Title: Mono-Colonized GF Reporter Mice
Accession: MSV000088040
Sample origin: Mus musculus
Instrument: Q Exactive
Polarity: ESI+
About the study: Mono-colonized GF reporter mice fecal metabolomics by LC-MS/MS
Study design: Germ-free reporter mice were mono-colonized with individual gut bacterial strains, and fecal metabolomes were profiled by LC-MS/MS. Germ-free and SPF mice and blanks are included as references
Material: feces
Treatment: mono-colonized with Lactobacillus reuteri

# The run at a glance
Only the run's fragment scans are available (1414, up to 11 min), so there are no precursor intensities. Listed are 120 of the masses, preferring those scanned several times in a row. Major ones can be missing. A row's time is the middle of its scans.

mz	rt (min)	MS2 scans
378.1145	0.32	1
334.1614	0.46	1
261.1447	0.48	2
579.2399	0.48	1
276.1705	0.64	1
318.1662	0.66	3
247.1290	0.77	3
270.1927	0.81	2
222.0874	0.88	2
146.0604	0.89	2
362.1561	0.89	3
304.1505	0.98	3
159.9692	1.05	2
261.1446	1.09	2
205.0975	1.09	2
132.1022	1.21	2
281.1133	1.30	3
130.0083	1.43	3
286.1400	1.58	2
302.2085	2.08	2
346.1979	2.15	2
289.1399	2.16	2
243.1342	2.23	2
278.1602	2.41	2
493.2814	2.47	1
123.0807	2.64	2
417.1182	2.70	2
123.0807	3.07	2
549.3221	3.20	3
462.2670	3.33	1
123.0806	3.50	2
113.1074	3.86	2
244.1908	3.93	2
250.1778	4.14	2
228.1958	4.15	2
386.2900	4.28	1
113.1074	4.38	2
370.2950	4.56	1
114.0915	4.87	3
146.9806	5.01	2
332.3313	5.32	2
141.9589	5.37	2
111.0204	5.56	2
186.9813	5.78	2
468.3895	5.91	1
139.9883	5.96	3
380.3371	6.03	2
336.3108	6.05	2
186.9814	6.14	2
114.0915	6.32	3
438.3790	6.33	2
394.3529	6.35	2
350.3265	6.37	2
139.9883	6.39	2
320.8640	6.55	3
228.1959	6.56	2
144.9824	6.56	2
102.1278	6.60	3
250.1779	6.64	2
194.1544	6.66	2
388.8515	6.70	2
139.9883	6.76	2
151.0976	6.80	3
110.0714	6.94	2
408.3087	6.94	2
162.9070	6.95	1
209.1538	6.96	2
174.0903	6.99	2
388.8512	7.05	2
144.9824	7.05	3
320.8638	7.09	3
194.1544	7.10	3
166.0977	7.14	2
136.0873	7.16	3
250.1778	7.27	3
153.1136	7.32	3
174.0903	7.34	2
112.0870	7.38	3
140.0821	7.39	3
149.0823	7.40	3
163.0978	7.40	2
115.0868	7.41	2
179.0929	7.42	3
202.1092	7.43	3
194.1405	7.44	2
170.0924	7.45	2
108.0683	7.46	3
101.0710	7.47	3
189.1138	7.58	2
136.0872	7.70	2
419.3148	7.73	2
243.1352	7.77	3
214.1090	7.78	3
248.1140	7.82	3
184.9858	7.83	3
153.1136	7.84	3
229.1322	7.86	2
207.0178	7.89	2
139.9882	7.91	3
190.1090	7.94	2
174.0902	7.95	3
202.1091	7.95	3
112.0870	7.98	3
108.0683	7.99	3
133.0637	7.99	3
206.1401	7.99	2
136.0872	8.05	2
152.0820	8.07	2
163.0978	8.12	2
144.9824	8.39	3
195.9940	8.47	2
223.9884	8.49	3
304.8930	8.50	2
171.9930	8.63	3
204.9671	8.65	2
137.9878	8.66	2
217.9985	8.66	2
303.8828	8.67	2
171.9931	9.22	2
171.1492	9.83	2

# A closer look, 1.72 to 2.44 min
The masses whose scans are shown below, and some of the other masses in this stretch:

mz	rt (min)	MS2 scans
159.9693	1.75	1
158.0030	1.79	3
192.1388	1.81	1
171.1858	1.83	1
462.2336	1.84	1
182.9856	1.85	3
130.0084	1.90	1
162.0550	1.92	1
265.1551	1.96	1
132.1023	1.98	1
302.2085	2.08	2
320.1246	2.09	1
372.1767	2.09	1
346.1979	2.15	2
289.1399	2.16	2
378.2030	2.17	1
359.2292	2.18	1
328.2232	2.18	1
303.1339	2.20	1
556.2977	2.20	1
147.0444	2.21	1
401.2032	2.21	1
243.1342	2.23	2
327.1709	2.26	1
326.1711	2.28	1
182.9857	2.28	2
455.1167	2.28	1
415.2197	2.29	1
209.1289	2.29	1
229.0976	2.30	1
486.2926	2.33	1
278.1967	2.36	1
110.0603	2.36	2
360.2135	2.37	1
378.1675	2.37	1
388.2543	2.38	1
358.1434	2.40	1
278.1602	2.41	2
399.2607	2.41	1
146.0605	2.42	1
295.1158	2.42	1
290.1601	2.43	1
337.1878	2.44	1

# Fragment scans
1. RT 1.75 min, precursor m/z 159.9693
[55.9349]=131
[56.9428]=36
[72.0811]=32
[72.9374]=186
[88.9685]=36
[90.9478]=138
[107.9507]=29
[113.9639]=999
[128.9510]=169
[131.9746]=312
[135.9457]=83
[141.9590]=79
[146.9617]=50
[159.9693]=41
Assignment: Reads as inorganic or metal-containing ion.

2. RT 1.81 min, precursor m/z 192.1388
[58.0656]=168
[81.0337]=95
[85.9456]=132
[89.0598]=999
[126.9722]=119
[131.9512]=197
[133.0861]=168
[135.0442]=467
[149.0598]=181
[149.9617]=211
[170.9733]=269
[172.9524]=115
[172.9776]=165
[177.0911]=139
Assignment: Small ions: 81.0337 C5H5O+, 58.0656 C3H8N+.

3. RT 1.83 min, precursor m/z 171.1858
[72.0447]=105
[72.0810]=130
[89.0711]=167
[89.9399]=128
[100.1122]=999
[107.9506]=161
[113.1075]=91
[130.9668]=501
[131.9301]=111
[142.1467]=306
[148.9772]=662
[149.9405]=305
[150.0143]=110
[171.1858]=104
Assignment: Likely formula C10H22N2 ([M+H]+, ion C10H23N2+). Some main peaks are unassigned, so the spectrum may be mixed.

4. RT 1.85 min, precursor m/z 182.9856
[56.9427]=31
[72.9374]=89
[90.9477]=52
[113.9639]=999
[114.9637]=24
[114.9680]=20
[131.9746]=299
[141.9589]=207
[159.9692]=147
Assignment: Reads as inorganic or metal-containing ion.

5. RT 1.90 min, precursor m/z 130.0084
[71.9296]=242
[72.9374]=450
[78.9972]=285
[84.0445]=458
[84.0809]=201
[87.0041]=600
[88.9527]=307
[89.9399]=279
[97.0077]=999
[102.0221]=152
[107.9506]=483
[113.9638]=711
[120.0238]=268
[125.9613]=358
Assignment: Not annotated.

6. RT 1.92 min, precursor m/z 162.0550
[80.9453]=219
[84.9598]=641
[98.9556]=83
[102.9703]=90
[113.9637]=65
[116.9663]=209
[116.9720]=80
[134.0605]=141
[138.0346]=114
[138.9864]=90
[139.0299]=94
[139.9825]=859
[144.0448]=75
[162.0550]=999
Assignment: Likely magnesium adduct ion: MgC3H12N3OS+.

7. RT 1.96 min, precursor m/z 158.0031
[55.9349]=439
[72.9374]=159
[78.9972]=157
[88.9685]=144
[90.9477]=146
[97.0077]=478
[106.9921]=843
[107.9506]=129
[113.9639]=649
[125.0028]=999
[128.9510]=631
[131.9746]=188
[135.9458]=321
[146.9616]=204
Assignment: Likely iron adduct ion: FeC5H10O2+. A better scan would help confirm this.

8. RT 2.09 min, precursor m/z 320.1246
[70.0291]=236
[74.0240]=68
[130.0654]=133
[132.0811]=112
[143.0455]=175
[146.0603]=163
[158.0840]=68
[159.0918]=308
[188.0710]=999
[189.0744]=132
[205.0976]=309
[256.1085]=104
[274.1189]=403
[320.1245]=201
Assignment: Tentatively NC(CC(=O)NC(Cc1c[nH]c2ccccc12)C(=O)O)C(=O)O or a related isomer (C15H17N3O5, [M+H]+). Likely class: Carboxylic acids and derivatives.
Candidates for C15H17N3O5 [M+H]+, with the chance of each:
  NC(CC(=O)NC(Cc1c[nH]c2ccccc12)C(=O)O)C(=O)O: 40%
  aspartyltryptophan, NC(CC(=O)O)C(=O)NC(Cc1c[nH]c2ccccc12)C(=O)O: 21%
  none of these: 39%
Peak assignments:
  70.0291 C3H4NO+
  74.0240 C2H4NO2+
  130.0654 C9H8N+ (loss of C6H10N2O5)
  132.0811 C9H10N+ (loss of C6H8N2O5)
  143.0455 C5H7N2O3+ (loss of C10H11NO2)
  146.0603 C9H8NO+ (loss of C6H10N2O4)
  159.0918 C10H11N2+ (loss of C5H7NO5)
  188.0710 C11H10NO2+ (loss of C4H8N2O3)
  205.0976 C11H13N2O2+ (loss of C4H5NO3)
  256.1085 C14H14N3O2+ (loss of CH2O2 + H2O)
  274.1189 C14H16N3O3+ (loss of CH2O2)
  320.1245 C15H18N3O5+ precursor

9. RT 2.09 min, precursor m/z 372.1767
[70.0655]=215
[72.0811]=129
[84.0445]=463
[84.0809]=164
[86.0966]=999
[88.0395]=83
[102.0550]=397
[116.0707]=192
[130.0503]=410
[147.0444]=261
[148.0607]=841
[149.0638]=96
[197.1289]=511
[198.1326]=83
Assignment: Likely formula C16H25N3O7 ([M+H]+, ion C16H26N3O7+). Likely class: Polypeptides.
Candidates, with the chance of each:
  CC(C)CC(NC(=O)C1CCC(=O)N1)C(=O)NC(CCC(=O)O)C(=O)O as [M+H]+ (in silico): 15%
  Glu-Leu-Glu, CC(C)CC(NC(=O)C(N)CCC(=O)O)C(=O)NC(CCC(=O)O)C(=O)O as [M+H-H2O]+: 10%
  none of these: 75%
Peak assignments:
  70.0655 C4H8N+
  72.0811 C4H10N+
  84.0445 C4H6NO+
  84.0809 C5H10N+
  86.0966 C5H12N+
  88.0395 C3H6NO2+
  102.0550 C4H8NO2+
  116.0707 C5H10NO2+
  130.0503 C5H8NO3+
  147.0444 C9H7O2+
  148.0607 C5H10NO4+
  197.1289 C10H17N2O2+ (loss of C6H9NO5)

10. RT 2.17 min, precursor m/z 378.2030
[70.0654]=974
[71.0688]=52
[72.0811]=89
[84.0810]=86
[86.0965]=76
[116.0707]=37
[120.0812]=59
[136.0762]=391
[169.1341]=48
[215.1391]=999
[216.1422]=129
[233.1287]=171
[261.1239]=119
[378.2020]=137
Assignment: Tentatively Tyr-Pro-Val, CC(C)C(NC(=O)C1CCCN1C(=O)C(N)Cc1ccc(O)cc1)C(=O)O or a related isomer (C19H27N3O5, [M+H]+). Likely class: Carboxylic acids and derivatives.
Peak assignments:
  70.0654 C4H8N+
  72.0811 C4H10N+
  84.0810 C5H10N+
  86.0965 C5H12N+
  120.0812 C8H10N+
  136.0762 C8H10NO+
  169.1341 C9H17N2O+
  215.1391 C10H19N2O3+ (loss of C9H9NO2)
  233.1287 C13H17N2O2+ (loss of C6H11NO3)
  261.1239 C14H17N2O3+ (loss of C5H11NO2)
  378.2020 C19H28N3O5+ precursor

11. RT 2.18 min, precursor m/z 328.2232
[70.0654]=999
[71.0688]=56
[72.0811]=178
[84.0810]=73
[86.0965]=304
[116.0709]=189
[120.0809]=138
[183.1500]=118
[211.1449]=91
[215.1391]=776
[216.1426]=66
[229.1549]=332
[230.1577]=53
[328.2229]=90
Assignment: Likely formula C16H29N3O4 ([M+H]+, ion C16H30N3O4+).
Candidates for C16H29N3O4 [M+H]+, with the chance of each:
  Ile-Pro-Val, CCC(C)C(N)C(=O)N1CCCC1C(=O)NC(C(=O)O)C(C)C: 28%
  Leu-Pro-Val, CC(C)CC(N)C(=O)N1CCCC1C(=O)NC(C(=O)O)C(C)C: 10%
  CCC(C)C(NC(=O)C1CCCN1C(=O)C(N)C(C)C)C(=O)O: 3%
  none of these: 59%
Peak assignments:
  70.0654 C4H8N+
  72.0811 C4H10N+
  84.0810 C5H10N+
  86.0965 C5H12N+
  116.0709 C5H10NO2+
  120.0809 C8H10N+
  183.1500 C10H19N2O+ (loss of C6H11NO3)
  211.1449 C11H19N2O2+ (loss of C5H11NO2)
  215.1391 C10H19N2O3+ (loss of C6H11NO)
  229.1549 C11H21N2O3+ (loss of C5H9NO)
  328.2229 C16H30N3O4+ precursor

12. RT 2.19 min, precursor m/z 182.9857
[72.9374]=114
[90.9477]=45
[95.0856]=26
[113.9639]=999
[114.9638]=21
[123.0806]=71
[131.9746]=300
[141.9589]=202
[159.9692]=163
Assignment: Reads as inorganic or metal-containing ion.

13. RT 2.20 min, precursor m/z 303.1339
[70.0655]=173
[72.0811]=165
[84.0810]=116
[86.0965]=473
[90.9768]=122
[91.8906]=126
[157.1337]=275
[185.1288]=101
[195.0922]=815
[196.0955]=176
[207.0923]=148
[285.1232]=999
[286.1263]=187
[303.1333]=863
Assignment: [M+H]+ of C16H18N2O4; best candidate, uncertain: Aspergillspin B, OCC(O)C(O)CC(O)c1nccc2c1[nH]c1ccccc12.
Candidates for C16H18N2O4 [M+H]+, with the chance of each:
  Aspergillspin B, OCC(O)C(O)CC(O)c1nccc2c1[nH]c1ccccc12: 61%
  none of these: 39%
Peak assignments:
  70.0655 C4H8N+
  72.0811 C4H10N+
  84.0810 C5H10N+
  86.0965 C5H12N+
  195.0922 C13H11N2+ (loss of C3H8O4)
  207.0923 C14H11N2+
  285.1232 C16H17N2O3+ (loss of H2O)
  303.1333 C16H19N2O4+ precursor

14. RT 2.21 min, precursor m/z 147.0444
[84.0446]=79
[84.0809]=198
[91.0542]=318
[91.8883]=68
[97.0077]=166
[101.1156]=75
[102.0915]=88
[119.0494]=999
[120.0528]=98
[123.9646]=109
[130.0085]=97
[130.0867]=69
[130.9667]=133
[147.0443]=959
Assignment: Neutral losses: CO to 119.0494. Small ions: 91.0542 C7H7+, 84.0809 C5H10N+, 84.0446 C4H6NO+. Possible markers: 91.0542 (benzyl or tropylium), 84.0809 (lysine or pipecolate immonium).

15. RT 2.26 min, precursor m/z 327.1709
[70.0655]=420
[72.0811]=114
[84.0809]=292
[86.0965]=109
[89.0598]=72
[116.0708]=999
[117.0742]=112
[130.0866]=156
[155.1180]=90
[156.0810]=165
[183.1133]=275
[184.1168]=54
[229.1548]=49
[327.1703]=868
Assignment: Formula candidates: C19H23N2O3+, score 0.54. If right, neutral C19H22N2O3, [M+H]+. Under C19H23N2O3+: peaks explained: 183.1133 C9H15N2O2+, 156.0810 C11H10N+, 155.1180 C8H15N2O+, 130.0866 C6H12NO2+, 116.0708 C5H10NO2+, 86.0965 C5H12N+, 84.0809 C5H10N+, 72.0811 C4H10N+, 70.0655 C4H8N+.

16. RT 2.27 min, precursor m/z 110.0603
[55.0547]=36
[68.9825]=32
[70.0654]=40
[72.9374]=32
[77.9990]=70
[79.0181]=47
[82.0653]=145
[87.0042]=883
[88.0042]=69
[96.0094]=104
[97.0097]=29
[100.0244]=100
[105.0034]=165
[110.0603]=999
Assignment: Composition C6H8NO+; not identified further. A better scan would help confirm this. Some main peaks are unassigned, so the spectrum may be mixed.

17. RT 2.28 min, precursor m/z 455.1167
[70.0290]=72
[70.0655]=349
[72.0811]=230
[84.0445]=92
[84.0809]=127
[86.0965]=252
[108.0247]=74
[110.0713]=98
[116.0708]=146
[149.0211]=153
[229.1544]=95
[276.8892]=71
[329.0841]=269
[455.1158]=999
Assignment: Small ions: 116.0708 C5H10NO2+, 110.0713 C5H8N3+, 86.0965 C5H12N+, 84.0809 C5H10N+, 84.0445 C4H6NO+, 72.0811 C4H10N+, 70.0655 C4H8N+, 70.0290 C3H4NO+. Possible markers: 110.0713 (histidine immonium), 86.0965 (leucine or isoleucine immonium), 84.0809 (lysine or pipecolate immonium).

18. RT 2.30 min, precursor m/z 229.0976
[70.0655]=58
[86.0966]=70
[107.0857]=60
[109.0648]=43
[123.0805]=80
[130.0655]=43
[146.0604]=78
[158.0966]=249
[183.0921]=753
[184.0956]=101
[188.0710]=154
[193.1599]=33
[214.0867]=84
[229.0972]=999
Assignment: [M+H]+ of C13H12N2O2; best candidate, uncertain: CC1=NC(C(=O)O)Cc2c1[nH]c1ccccc21.
Candidates for C13H12N2O2 [M+H]+, with the chance of each:
  CC1=NC(C(=O)O)Cc2c1[nH]c1ccccc21: 53%
  none of these: 47%
Peak assignments:
  70.0655 C4H8N+ (loss of C9H5NO2)
  109.0648 C7H9O+ (loss of C6H4N2O)
  130.0655 C9H8N+ (loss of C4H5NO2)
  146.0604 C9H8NO+ (loss of C4H5NO)
  158.0966 C11H12N+ (loss of C2HNO2)
  183.0921 C12H11N2+ (loss of CH2O2)
  188.0710 C11H10NO2+ (loss of C2H3N)
  229.0972 C13H13N2O2+ precursor

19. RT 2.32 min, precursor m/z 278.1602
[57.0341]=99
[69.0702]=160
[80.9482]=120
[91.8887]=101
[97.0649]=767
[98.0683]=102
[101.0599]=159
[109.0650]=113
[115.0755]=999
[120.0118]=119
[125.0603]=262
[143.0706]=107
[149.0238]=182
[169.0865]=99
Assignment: Likely formula C12H20O6 ([M+NH4]+, ion C12H24NO6+).
Peak assignments:
  57.0341 C3H5O+
  69.0702 C5H9+
  97.0649 C6H9O+ (loss of C6H15NO5)
  101.0599 C5H9O2+ (loss of C7H15NO4)
  109.0650 C7H9O+
  115.0755 C6H11O2+ (loss of C6H13NO4)
  125.0603 C7H9O2+
  143.0706 C7H11O3+ (loss of C5H13NO3)
  149.0238 C8H5O3+
  169.0865 C9H13O3+

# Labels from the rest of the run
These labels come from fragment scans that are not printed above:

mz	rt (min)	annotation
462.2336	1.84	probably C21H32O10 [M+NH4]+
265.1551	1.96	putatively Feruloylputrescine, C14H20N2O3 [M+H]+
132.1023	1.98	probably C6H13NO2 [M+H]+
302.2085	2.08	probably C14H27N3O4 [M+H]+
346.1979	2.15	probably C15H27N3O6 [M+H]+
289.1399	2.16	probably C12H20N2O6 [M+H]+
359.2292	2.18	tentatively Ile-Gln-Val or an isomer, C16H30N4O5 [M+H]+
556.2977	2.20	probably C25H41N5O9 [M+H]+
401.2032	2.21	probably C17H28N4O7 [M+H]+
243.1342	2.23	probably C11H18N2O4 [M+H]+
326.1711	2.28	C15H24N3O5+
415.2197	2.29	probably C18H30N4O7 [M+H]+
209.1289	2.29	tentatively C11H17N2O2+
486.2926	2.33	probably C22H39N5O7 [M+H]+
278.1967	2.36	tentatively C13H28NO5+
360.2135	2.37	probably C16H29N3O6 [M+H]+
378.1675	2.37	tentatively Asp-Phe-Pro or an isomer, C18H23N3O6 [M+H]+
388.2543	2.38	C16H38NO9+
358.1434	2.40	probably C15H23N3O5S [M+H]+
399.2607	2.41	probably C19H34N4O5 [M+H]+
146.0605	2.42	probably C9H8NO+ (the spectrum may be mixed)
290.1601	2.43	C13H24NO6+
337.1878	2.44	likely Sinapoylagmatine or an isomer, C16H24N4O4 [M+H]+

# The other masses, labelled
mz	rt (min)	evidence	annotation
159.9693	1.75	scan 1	probably an inorganic or metal-containing ion
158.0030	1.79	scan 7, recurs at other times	probably an iron adduct ion (perhaps background, or a peak's tail)
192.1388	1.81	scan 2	no label
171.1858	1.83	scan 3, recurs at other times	probably C10H22N2 [M+H]+ (the spectrum may be mixed) (perhaps background, or a peak's tail)
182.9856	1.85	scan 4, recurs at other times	probably an inorganic or metal-containing ion (perhaps background, or a peak's tail)
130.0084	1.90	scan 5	no label
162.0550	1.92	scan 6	probably a magnesium adduct ion
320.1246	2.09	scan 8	tentatively NC(CC(=O)NC(Cc1c[nH]c2ccccc12)C(=O)O)C(=O)O or an isomer, C15H17N3O5 [M+H]+
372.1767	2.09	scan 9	probably C16H25N3O7 [M+H]+
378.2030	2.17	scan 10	tentatively Tyr-Pro-Val or an isomer, C19H27N3O5 [M+H]+
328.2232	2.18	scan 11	probably C16H29N3O4 [M+H]+
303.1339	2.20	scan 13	tentatively Aspergillspin B, C16H18N2O4 [M+H]+
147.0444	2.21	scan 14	no label
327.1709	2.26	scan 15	no label
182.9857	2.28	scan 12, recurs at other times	probably an inorganic or metal-containing ion (perhaps background, or a peak's tail)
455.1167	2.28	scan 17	no label
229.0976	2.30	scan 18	tentatively CC1=NC(C(=O)O)Cc2c1[nH]c1ccccc21, C13H12N2O2 [M+H]+
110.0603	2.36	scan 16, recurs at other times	probably C6H8NO+ (the spectrum may be mixed) (perhaps background, or a peak's tail)
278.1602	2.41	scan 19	probably C12H20O6 [M+NH4]+
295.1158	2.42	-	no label